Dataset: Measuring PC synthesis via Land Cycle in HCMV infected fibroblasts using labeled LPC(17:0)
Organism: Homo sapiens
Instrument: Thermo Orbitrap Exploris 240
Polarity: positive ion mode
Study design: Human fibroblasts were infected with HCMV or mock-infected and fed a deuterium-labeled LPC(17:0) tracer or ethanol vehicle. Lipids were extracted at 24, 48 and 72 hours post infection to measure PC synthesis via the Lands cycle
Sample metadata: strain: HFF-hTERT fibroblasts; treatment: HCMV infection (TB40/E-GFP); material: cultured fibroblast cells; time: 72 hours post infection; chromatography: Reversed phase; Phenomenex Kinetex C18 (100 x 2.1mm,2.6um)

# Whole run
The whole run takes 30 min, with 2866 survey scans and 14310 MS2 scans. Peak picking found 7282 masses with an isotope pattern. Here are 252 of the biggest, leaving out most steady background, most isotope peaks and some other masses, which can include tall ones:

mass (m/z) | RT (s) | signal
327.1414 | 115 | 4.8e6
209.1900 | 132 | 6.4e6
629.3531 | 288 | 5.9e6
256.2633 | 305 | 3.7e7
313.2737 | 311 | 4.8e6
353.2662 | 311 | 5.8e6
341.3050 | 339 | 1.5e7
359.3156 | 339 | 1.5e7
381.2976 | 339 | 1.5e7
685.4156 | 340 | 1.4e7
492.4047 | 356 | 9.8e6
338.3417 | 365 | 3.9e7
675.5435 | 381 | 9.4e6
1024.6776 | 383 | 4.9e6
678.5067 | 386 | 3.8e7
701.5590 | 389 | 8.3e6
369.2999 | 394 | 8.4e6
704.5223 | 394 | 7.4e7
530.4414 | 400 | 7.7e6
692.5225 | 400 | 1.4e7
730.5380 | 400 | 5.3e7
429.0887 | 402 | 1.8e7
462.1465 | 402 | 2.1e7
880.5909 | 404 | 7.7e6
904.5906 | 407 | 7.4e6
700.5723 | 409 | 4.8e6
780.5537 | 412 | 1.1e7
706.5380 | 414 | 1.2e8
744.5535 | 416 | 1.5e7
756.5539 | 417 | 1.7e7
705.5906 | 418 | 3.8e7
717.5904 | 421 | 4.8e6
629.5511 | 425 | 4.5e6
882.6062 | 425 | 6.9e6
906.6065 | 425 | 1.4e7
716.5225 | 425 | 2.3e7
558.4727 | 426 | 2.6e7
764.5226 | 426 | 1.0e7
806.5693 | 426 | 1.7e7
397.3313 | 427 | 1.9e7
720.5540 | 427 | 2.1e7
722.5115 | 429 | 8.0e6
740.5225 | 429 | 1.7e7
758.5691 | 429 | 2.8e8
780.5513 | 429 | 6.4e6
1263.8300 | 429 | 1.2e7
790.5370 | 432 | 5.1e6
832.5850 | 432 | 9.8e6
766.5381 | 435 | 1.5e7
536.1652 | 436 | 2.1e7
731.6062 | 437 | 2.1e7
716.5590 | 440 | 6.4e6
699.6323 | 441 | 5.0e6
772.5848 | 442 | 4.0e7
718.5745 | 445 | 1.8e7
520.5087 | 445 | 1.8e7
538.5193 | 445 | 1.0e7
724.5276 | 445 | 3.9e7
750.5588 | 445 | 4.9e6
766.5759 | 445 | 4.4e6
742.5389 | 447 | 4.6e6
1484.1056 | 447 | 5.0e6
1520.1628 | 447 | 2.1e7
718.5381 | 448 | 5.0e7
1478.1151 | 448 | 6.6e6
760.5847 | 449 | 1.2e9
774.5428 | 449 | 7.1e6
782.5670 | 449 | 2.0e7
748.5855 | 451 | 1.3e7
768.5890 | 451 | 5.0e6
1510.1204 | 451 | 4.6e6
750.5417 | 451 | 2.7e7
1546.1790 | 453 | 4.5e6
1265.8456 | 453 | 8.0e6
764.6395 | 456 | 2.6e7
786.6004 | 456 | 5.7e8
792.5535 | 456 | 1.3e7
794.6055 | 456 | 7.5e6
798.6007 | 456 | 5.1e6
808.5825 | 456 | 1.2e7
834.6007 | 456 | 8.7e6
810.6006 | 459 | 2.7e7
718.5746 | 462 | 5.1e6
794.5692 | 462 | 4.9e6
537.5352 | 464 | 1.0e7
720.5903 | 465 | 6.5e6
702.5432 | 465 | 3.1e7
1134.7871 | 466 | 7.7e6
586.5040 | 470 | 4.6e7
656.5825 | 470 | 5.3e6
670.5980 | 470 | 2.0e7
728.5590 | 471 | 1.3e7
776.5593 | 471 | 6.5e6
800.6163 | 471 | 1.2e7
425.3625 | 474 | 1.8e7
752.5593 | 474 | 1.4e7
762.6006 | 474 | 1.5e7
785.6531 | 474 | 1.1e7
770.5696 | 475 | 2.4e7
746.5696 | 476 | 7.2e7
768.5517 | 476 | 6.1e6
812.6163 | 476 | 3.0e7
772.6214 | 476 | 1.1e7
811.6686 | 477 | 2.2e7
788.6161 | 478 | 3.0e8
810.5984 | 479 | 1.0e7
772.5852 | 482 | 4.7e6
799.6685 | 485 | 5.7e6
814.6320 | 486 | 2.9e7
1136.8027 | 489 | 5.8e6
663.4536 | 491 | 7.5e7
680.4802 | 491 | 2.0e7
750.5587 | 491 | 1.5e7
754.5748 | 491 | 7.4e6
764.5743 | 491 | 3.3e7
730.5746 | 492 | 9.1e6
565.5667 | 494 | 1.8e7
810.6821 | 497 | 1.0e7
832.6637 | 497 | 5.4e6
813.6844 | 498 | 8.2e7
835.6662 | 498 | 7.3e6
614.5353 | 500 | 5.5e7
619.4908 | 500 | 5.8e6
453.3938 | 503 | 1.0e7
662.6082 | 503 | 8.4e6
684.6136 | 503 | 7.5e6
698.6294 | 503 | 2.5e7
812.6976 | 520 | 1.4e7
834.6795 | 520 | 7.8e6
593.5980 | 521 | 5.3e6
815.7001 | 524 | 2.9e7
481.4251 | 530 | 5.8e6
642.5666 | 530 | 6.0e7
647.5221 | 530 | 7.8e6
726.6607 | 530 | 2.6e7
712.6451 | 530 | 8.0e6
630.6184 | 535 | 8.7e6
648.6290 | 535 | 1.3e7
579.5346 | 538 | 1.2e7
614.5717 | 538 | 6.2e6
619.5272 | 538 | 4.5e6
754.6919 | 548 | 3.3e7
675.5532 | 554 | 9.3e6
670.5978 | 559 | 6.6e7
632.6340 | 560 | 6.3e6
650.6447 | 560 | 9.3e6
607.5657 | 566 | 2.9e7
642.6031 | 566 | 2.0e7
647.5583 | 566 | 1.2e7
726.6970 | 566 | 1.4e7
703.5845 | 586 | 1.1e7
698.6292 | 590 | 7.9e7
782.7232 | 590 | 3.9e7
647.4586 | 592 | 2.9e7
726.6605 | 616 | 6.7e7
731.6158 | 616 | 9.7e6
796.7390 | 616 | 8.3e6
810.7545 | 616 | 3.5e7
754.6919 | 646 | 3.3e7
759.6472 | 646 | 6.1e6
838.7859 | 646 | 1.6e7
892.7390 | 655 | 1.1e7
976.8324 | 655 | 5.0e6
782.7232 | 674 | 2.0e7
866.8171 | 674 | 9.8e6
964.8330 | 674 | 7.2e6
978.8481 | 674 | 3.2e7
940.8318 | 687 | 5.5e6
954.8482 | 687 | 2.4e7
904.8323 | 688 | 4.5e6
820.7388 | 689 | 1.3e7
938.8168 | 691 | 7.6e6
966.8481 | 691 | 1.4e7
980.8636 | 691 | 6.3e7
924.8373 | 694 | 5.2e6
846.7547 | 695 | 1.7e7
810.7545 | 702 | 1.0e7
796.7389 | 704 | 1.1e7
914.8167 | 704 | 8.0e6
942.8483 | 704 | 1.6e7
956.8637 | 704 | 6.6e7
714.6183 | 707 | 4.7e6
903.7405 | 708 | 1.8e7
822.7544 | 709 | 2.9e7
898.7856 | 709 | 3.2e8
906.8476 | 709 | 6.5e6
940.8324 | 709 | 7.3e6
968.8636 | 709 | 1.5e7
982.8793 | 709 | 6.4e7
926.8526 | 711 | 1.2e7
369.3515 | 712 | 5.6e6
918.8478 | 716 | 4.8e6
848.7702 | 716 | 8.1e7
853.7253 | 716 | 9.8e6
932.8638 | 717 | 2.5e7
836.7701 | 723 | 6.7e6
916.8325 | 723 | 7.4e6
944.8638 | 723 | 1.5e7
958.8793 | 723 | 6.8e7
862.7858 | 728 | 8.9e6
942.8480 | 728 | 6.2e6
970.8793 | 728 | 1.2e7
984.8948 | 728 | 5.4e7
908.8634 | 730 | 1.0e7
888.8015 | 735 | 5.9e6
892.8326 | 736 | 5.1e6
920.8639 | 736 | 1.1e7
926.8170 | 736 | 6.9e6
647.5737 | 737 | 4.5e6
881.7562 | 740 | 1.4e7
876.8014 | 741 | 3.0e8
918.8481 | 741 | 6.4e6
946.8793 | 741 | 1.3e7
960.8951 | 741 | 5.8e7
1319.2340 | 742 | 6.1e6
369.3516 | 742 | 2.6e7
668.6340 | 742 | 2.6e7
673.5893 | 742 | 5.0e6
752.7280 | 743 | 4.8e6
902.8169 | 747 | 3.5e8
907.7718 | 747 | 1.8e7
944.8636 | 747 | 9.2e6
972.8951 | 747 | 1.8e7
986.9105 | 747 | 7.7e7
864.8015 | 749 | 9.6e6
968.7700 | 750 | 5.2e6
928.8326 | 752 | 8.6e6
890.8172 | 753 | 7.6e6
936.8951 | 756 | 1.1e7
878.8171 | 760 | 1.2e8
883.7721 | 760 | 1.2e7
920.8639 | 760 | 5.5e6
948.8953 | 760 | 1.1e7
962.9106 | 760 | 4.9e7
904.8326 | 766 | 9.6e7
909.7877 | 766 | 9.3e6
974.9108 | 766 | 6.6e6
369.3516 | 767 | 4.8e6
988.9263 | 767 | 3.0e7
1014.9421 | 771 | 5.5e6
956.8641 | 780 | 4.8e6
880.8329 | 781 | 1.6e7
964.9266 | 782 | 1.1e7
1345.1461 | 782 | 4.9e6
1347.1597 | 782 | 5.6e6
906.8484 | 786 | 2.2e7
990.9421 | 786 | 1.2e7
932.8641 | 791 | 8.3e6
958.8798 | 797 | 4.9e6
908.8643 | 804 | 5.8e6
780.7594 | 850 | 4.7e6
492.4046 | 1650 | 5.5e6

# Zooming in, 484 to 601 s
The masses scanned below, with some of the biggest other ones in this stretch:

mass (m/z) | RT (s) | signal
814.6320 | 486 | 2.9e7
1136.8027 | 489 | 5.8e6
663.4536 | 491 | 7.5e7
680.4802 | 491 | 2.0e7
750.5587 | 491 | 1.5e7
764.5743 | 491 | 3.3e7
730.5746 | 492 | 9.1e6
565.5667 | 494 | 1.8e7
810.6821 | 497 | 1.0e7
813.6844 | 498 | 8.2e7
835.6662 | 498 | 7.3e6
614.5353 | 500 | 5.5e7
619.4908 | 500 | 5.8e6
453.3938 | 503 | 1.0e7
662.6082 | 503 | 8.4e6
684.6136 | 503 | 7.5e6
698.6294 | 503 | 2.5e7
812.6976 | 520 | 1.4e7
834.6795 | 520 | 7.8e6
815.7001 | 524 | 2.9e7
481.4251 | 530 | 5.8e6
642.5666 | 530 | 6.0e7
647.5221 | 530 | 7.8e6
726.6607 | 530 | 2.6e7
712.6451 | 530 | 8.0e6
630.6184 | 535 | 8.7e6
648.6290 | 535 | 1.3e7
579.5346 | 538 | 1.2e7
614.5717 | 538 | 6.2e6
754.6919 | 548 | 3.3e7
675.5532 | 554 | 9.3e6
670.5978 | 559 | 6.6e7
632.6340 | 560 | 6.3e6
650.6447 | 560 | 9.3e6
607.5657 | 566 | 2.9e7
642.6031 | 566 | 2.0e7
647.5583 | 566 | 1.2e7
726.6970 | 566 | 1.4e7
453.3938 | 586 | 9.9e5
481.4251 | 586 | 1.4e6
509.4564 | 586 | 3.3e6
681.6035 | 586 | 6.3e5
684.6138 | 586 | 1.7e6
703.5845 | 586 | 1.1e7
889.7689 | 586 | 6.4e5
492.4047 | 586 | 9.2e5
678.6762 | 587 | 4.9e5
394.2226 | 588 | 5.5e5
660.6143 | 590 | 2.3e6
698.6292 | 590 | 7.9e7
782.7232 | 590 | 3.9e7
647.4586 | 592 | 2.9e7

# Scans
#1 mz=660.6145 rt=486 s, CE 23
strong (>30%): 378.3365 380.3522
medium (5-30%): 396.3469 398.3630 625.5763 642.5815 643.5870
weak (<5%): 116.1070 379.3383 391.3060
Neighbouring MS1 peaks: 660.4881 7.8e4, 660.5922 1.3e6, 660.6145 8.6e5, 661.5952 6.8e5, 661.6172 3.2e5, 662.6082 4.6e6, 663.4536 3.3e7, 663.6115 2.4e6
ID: Likely inorganic or metal-containing ion. This scan alone may not settle the call. The spectrum may be mixed.

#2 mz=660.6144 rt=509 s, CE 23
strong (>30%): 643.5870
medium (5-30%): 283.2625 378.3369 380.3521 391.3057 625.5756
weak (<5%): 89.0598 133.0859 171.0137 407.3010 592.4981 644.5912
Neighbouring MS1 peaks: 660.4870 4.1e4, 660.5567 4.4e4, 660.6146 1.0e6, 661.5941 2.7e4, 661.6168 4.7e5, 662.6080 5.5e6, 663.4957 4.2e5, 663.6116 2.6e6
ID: Likely inorganic or metal-containing ion.

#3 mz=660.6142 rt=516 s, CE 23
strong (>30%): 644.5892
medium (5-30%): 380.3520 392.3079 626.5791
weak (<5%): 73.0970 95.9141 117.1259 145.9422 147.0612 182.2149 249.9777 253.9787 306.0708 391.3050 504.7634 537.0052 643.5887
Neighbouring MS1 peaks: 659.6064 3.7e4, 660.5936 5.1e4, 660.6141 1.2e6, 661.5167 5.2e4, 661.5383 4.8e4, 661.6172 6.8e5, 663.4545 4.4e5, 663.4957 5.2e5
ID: Likely inorganic or metal-containing ion. This scan alone may not settle the call.

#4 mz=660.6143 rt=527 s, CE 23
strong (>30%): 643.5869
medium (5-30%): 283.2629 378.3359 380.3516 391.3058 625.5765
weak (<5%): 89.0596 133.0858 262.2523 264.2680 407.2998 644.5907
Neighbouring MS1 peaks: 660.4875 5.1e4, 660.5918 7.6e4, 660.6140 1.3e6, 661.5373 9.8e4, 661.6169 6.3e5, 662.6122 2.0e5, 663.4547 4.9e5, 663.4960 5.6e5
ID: Likely inorganic or metal-containing ion.

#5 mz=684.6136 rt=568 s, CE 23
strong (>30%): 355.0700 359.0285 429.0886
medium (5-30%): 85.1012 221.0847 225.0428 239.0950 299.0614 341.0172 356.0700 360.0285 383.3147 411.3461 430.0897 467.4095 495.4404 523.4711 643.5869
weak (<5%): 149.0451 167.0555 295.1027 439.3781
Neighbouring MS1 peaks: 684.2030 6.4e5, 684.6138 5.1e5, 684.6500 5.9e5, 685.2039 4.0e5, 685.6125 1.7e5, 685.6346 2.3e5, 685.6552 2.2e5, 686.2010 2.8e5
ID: Likely siloxane background ion. The spectrum may be mixed.

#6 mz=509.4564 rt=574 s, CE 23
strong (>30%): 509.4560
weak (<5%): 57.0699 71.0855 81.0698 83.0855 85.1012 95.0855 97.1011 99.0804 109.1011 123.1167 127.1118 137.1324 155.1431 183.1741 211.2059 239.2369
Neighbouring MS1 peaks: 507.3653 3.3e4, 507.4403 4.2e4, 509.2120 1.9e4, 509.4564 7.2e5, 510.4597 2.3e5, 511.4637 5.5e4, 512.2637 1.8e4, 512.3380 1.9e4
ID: Composition C32H61O4+; not identified further.
Assigned peaks:
- 509.4560 C32H61O4+ (precursor)
- 239.2369 C16H31O+
- 211.2059 C14H27O+
- 183.1741 C12H23O+
- 155.1431 C10H19O+
- 137.1324 C10H17+
- 127.1118 C8H15O+
- 123.1167 C9H15+
- 109.1011 C8H13+
- 99.0804 C6H11O+
- 97.1011 C7H13+
- 95.0855 C7H11+
- 85.1012 C6H13+
- 83.0855 C6H11+
- 81.0698 C6H9+
- 71.0855 C5H11+
- 57.0699 C4H9+

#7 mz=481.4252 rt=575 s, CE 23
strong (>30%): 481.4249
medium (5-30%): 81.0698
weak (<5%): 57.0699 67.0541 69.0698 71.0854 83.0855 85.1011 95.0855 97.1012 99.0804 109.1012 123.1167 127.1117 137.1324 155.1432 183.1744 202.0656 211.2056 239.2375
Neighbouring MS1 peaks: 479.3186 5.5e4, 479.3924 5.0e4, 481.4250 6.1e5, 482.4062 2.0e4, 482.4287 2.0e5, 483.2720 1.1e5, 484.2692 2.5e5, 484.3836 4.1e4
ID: Composition C30H57O4+; not identified further.
Assigned peaks:
- 481.4249 C30H57O4+ (precursor)
- 239.2375 C16H31O+
- 211.2056 C14H27O+
- 183.1744 C12H23O+
- 155.1432 C10H19O+
- 137.1324 C10H17+
- 127.1117 C8H15O+
- 123.1167 C9H15+
- 109.1012 C8H13+
- 99.0804 C6H11O+
- 97.1012 C7H13+
- 95.0855 C7H11+
- 85.1011 C6H13+
- 83.0855 C6H11+
- 81.0698 C6H9+
- 71.0854 C5H11+
- 69.0698 C5H9+
- 67.0541 C5H7+
- 57.0699 C4H9+

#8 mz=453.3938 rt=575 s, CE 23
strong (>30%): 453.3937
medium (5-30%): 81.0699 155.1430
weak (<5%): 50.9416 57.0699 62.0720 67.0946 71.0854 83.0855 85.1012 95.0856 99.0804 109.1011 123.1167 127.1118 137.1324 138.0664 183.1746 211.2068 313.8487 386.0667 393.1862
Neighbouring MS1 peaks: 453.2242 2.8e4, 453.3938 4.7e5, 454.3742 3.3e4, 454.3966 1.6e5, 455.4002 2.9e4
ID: Composition C28H53O4+; not identified further. Possibly formed in the source.
Assigned peaks:
- 453.3937 C28H53O4+ (precursor)
- 183.1746 C12H23O+
- 155.1430 C10H19O+
- 137.1324 C10H17+
- 127.1118 C8H15O+
- 123.1167 C9H15+
- 109.1011 C8H13+
- 99.0804 C6H11O+
- 95.0856 C7H11+
- 85.1012 C6H13+
- 83.0855 C6H11+
- 81.0699 C6H9+
- 71.0854 C5H11+
- 57.0699 C4H9+

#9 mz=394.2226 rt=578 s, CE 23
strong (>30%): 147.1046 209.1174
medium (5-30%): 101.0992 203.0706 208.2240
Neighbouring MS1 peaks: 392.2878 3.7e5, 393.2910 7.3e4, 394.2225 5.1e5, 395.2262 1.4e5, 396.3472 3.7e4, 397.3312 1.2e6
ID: Ion formula probably C21H32NO6+.
Assigned peaks:
- 209.1174 C12H17O3+
- 203.0706 C12H11O3+

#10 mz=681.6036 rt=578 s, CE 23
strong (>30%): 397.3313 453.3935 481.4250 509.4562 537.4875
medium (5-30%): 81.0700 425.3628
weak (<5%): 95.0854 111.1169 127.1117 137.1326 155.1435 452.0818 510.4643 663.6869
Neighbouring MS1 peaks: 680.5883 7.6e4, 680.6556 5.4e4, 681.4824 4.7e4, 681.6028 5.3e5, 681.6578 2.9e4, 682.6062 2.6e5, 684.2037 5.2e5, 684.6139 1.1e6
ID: Ion C42H81O6+, likely [M+H]+ of C42H80O6; structure open.
Assigned peaks:
- 537.4875 C34H65O4+
- 509.4562 C32H61O4+
- 481.4250 C30H57O4+
- 453.3935 C28H53O4+
- 425.3628 C26H49O4+
- 397.3313 C24H45O4+
- 81.0700 C6H9+

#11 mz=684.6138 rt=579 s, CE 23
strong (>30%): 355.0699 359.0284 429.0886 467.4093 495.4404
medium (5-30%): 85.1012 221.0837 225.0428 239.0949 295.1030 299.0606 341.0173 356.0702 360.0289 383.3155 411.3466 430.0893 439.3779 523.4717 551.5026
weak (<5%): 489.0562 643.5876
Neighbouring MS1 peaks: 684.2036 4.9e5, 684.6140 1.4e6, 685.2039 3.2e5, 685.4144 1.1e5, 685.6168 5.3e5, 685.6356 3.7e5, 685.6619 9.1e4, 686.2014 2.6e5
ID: [M+NH4]+ of TG 38:0, C41H78O6 (rule-based lipid annotation).
Assigned peaks:
- 643.5876 C39H79O6+ (loss of C2H3N)
- 551.5026 C35H67O4+
- 523.4717 C33H63O4+
- 495.4404 C31H59O4+
- 467.4093 C29H55O4+
- 439.3779 C27H51O4+
- 411.3466 C25H47O4+
- 383.3155 C23H43O4+
- 85.1012 C6H13+

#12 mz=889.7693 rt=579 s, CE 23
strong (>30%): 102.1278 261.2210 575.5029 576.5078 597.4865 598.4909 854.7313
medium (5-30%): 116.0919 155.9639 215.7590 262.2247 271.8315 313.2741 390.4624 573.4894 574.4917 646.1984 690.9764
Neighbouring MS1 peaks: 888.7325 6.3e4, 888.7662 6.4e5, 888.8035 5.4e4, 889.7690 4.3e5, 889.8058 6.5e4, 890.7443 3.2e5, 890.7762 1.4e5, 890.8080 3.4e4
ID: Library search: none. No formula scored well. Mass differences fit H2O + NH3 to 854.7313.

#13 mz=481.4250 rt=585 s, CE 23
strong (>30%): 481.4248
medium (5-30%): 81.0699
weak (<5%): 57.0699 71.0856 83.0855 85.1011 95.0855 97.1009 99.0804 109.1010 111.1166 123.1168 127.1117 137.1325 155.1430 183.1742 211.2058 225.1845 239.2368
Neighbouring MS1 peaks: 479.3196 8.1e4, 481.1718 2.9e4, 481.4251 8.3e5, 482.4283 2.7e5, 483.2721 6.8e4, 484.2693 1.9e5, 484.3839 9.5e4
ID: Composition C30H57O4+; not identified further.
Assigned peaks:
- 481.4248 C30H57O4+ (precursor)
- 239.2368 C16H31O+
- 225.1845 C14H25O2+
- 211.2058 C14H27O+
- 183.1742 C12H23O+
- 155.1430 C10H19O+
- 137.1325 C10H17+
- 127.1117 C8H15O+
- 123.1168 C9H15+
- 111.1166 C8H15+
- 109.1010 C8H13+
- 99.0804 C6H11O+
- 97.1009 C7H13+
- 95.0855 C7H11+
- 85.1011 C6H13+
- 83.0855 C6H11+
- 81.0699 C6H9+
- 71.0856 C5H11+
- 57.0699 C4H9+

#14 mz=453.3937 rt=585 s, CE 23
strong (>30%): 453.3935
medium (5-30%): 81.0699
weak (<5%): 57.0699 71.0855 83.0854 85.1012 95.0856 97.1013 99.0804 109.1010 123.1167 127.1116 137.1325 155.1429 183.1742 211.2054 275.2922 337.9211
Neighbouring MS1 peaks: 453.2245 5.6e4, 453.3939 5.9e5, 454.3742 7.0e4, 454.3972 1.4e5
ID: Appears at about the same time as scan 10, which has this ion among its fragments, so it may be a piece broken off in the ion source. Without that clue: Composition C28H53O4+; not identified further.
Assigned peaks:
- 453.3935 C28H53O4+ (precursor)
- 211.2054 C14H27O+
- 183.1742 C12H23O+
- 155.1429 C10H19O+
- 137.1325 C10H17+
- 127.1116 C8H15O+
- 123.1167 C9H15+
- 109.1010 C8H13+
- 99.0804 C6H11O+
- 97.1013 C7H13+
- 95.0856 C7H11+
- 85.1012 C6H13+
- 83.0854 C6H11+
- 81.0699 C6H9+
- 71.0855 C5H11+
- 57.0699 C4H9+

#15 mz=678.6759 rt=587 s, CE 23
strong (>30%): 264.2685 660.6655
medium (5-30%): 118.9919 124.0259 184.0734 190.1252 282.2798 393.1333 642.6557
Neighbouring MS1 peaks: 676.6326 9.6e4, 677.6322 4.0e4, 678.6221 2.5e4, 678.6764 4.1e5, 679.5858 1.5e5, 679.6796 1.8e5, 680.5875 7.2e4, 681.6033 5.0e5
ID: Level 3: Cer 18:1;O2/26:0 | C44H87NO3 | [M+H]+.
Assigned peaks:
- 660.6655 C44H86NO2+ (loss of H2O)
- 642.6557 C44H84NO+ (loss of 2 H2O)
- 282.2798 C18H36NO+
- 264.2685 C18H34N+

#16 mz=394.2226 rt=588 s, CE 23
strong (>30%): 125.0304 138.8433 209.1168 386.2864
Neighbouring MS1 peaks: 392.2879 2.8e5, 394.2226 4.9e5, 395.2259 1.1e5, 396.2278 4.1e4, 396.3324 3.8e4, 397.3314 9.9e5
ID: Ion formula probably C21H32NO6+. This ion alone may not settle the call.

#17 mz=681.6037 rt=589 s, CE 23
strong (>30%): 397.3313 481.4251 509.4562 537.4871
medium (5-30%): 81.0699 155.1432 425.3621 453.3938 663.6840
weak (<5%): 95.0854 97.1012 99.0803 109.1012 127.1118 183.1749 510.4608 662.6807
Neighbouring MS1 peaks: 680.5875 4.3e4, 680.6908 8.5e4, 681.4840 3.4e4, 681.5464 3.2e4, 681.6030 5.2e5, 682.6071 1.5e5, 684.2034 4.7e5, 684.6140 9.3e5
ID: Ion C42H81O6+, likely [M+H]+ of C42H80O6; structure open.
Assigned peaks:
- 537.4871 C34H65O4+
- 509.4562 C32H61O4+
- 481.4251 C30H57O4+
- 453.3938 C28H53O4+
- 425.3621 C26H49O4+
- 397.3313 C24H45O4+
- 155.1432 C10H19O+
- 95.0854 C7H11+
- 81.0699 C6H9+

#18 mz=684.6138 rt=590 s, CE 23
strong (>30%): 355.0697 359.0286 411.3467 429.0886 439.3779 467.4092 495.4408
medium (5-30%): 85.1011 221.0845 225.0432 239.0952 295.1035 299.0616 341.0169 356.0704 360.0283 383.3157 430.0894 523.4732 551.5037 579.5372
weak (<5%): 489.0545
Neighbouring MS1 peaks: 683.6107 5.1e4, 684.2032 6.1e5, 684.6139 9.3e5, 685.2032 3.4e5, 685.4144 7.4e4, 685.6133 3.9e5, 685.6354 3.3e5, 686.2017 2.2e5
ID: Composition C41H82NO6+; not identified further. The spectrum may be mixed.

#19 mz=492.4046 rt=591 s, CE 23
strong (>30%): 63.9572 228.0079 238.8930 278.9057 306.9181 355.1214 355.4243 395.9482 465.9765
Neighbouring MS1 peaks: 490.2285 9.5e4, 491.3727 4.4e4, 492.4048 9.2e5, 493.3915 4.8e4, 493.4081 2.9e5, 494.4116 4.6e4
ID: Ion formula probably C30H54NO4+. This scan alone may not settle the call. Much of the strong signal is not assigned to this ion.

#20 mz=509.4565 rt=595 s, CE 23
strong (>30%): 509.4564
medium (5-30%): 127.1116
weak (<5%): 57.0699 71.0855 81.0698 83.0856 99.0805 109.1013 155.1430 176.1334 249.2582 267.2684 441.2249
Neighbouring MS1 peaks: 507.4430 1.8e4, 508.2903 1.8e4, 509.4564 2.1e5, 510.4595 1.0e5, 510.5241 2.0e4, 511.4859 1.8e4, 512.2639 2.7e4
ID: Composition C32H61O4+; not identified further. Possibly formed in the source.
Assigned peaks:
- 509.4564 C32H61O4+ (precursor)
- 267.2684 C18H35O+
- 249.2582 C18H33+
- 155.1430 C10H19O+
- 127.1116 C8H15O+
- 109.1013 C8H13+
- 99.0805 C6H11O+
- 83.0856 C6H11+
- 81.0698 C6H9+
- 71.0855 C5H11+
- 57.0699 C4H9+

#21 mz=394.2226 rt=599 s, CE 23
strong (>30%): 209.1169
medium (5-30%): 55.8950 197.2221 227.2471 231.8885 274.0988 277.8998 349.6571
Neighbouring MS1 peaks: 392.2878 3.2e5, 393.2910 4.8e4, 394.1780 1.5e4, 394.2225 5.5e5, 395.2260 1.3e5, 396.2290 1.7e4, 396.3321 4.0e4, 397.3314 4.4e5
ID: Ion formula probably C21H32NO6+.

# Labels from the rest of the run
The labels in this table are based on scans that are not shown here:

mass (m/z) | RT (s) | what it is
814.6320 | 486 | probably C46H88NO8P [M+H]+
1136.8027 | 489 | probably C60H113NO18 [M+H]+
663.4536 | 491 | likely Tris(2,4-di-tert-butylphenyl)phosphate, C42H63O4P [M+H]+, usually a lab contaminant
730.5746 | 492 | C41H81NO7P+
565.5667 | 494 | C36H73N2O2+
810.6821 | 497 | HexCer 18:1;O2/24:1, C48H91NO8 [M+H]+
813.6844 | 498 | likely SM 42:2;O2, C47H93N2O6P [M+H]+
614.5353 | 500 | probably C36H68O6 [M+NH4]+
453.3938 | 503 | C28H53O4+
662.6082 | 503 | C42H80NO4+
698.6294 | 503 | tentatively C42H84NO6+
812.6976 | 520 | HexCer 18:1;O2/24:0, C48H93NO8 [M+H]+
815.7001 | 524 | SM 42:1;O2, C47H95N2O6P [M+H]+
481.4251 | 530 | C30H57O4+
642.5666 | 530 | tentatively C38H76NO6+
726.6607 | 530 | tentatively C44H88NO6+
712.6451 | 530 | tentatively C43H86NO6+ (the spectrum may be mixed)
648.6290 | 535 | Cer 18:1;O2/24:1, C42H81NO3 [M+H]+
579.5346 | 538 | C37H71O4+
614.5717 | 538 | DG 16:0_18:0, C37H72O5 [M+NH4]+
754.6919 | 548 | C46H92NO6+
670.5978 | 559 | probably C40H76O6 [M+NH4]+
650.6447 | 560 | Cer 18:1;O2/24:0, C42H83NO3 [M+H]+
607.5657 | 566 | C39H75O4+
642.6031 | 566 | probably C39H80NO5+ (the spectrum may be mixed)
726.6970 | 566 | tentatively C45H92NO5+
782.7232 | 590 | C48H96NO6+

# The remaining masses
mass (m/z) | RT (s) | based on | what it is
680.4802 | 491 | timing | probably [M+NH4]+ of the molecule that gives 663.4536 (likely Tris(2,4-di-tert-butylphenyl)phosphate), usually a lab contaminant
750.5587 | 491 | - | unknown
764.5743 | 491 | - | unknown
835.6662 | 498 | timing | probably [M+Na]+ of the molecule that gives 813.6844 (likely SM 42:2;O2)
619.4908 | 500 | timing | probably [M+Na]+ of the molecule that gives 614.5353 (C36H68O6)
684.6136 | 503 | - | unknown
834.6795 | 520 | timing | probably [M+Na]+ of the molecule that gives 812.6976 (HexCer 18:1;O2/24:0)
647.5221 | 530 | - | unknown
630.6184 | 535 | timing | probably [M+H-H2O]+ of the molecule that gives 648.6290 (Cer 18:1;O2/24:1)
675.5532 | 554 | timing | probably [M+Na]+ of the molecule that gives 670.5978 (C40H76O6)
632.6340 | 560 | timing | probably [M+H-H2O]+ of the molecule that gives 650.6447 (Cer 18:1;O2/24:0)
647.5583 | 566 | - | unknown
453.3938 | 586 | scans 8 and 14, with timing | C28H53O4+, probably an in-source fragment of the molecule that gives 681.6035 (C42H80O6)
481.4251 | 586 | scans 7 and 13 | C30H57O4+
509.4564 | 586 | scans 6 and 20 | C32H61O4+
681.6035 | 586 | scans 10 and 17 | probably C42H80O6 [M+H]+
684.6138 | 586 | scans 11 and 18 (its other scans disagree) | TG 38:0, C41H78O6 [M+NH4]+
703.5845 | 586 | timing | probably [M+Na]+ of the molecule that gives 681.6035 (C42H80O6)
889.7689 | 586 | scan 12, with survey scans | probably an isotope peak of 888.7661
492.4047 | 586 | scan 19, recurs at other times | tentatively C30H54NO4+ (the spectrum may be mixed) (perhaps background, or a peak's tail)
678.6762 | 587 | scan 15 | Cer 18:1;O2/26:0, C44H87NO3 [M+H]+
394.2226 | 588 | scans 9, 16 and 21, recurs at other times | tentatively C21H32NO6+ (perhaps background, or a peak's tail)
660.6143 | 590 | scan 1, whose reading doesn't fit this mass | unknown
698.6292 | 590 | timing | probably [M+NH4]+ of the molecule that gives 681.6035 (C42H80O6)
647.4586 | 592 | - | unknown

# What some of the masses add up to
- At 491 s, 2 masses probably come from one molecule, likely Tris(2,4-di-tert-butylphenyl)phosphate (C42H63O4P), usually a lab contaminant: 663.4536 [M+H]+ and 680.4802 [M+NH4]+.
- At 498 s, 2 masses probably come from one molecule, likely SM 42:2;O2 (C47H93N2O6P): 813.6844 [M+H]+ and 835.6662 [M+Na]+.
- At 500 s, 2 masses probably come from one molecule, C36H68O6: 614.5353 [M+NH4]+ and 619.4908 [M+Na]+.
- At 520 s, 2 masses probably come from one molecule, HexCer 18:1;O2/24:0 (C48H93NO8): 812.6976 [M+H]+ and 834.6795 [M+Na]+.
- At 535 s, 2 masses probably come from one molecule, Cer 18:1;O2/24:1 (C42H81NO3): 648.6290 [M+H]+ and 630.6184 [M+H-H2O]+.
- At 559 s, 2 masses probably come from one molecule, C40H76O6: 670.5978 [M+NH4]+ and 675.5532 [M+Na]+.
- At 560 s, 2 masses probably come from one molecule, Cer 18:1;O2/24:0 (C42H83NO3): 650.6447 [M+H]+ and 632.6340 [M+H-H2O]+.
- At 586 s, 4 masses probably come from one molecule, C42H80O6: 681.6035 [M+H]+, 703.5845 [M+Na]+, 698.6292 [M+NH4]+ and 453.3938 fragment.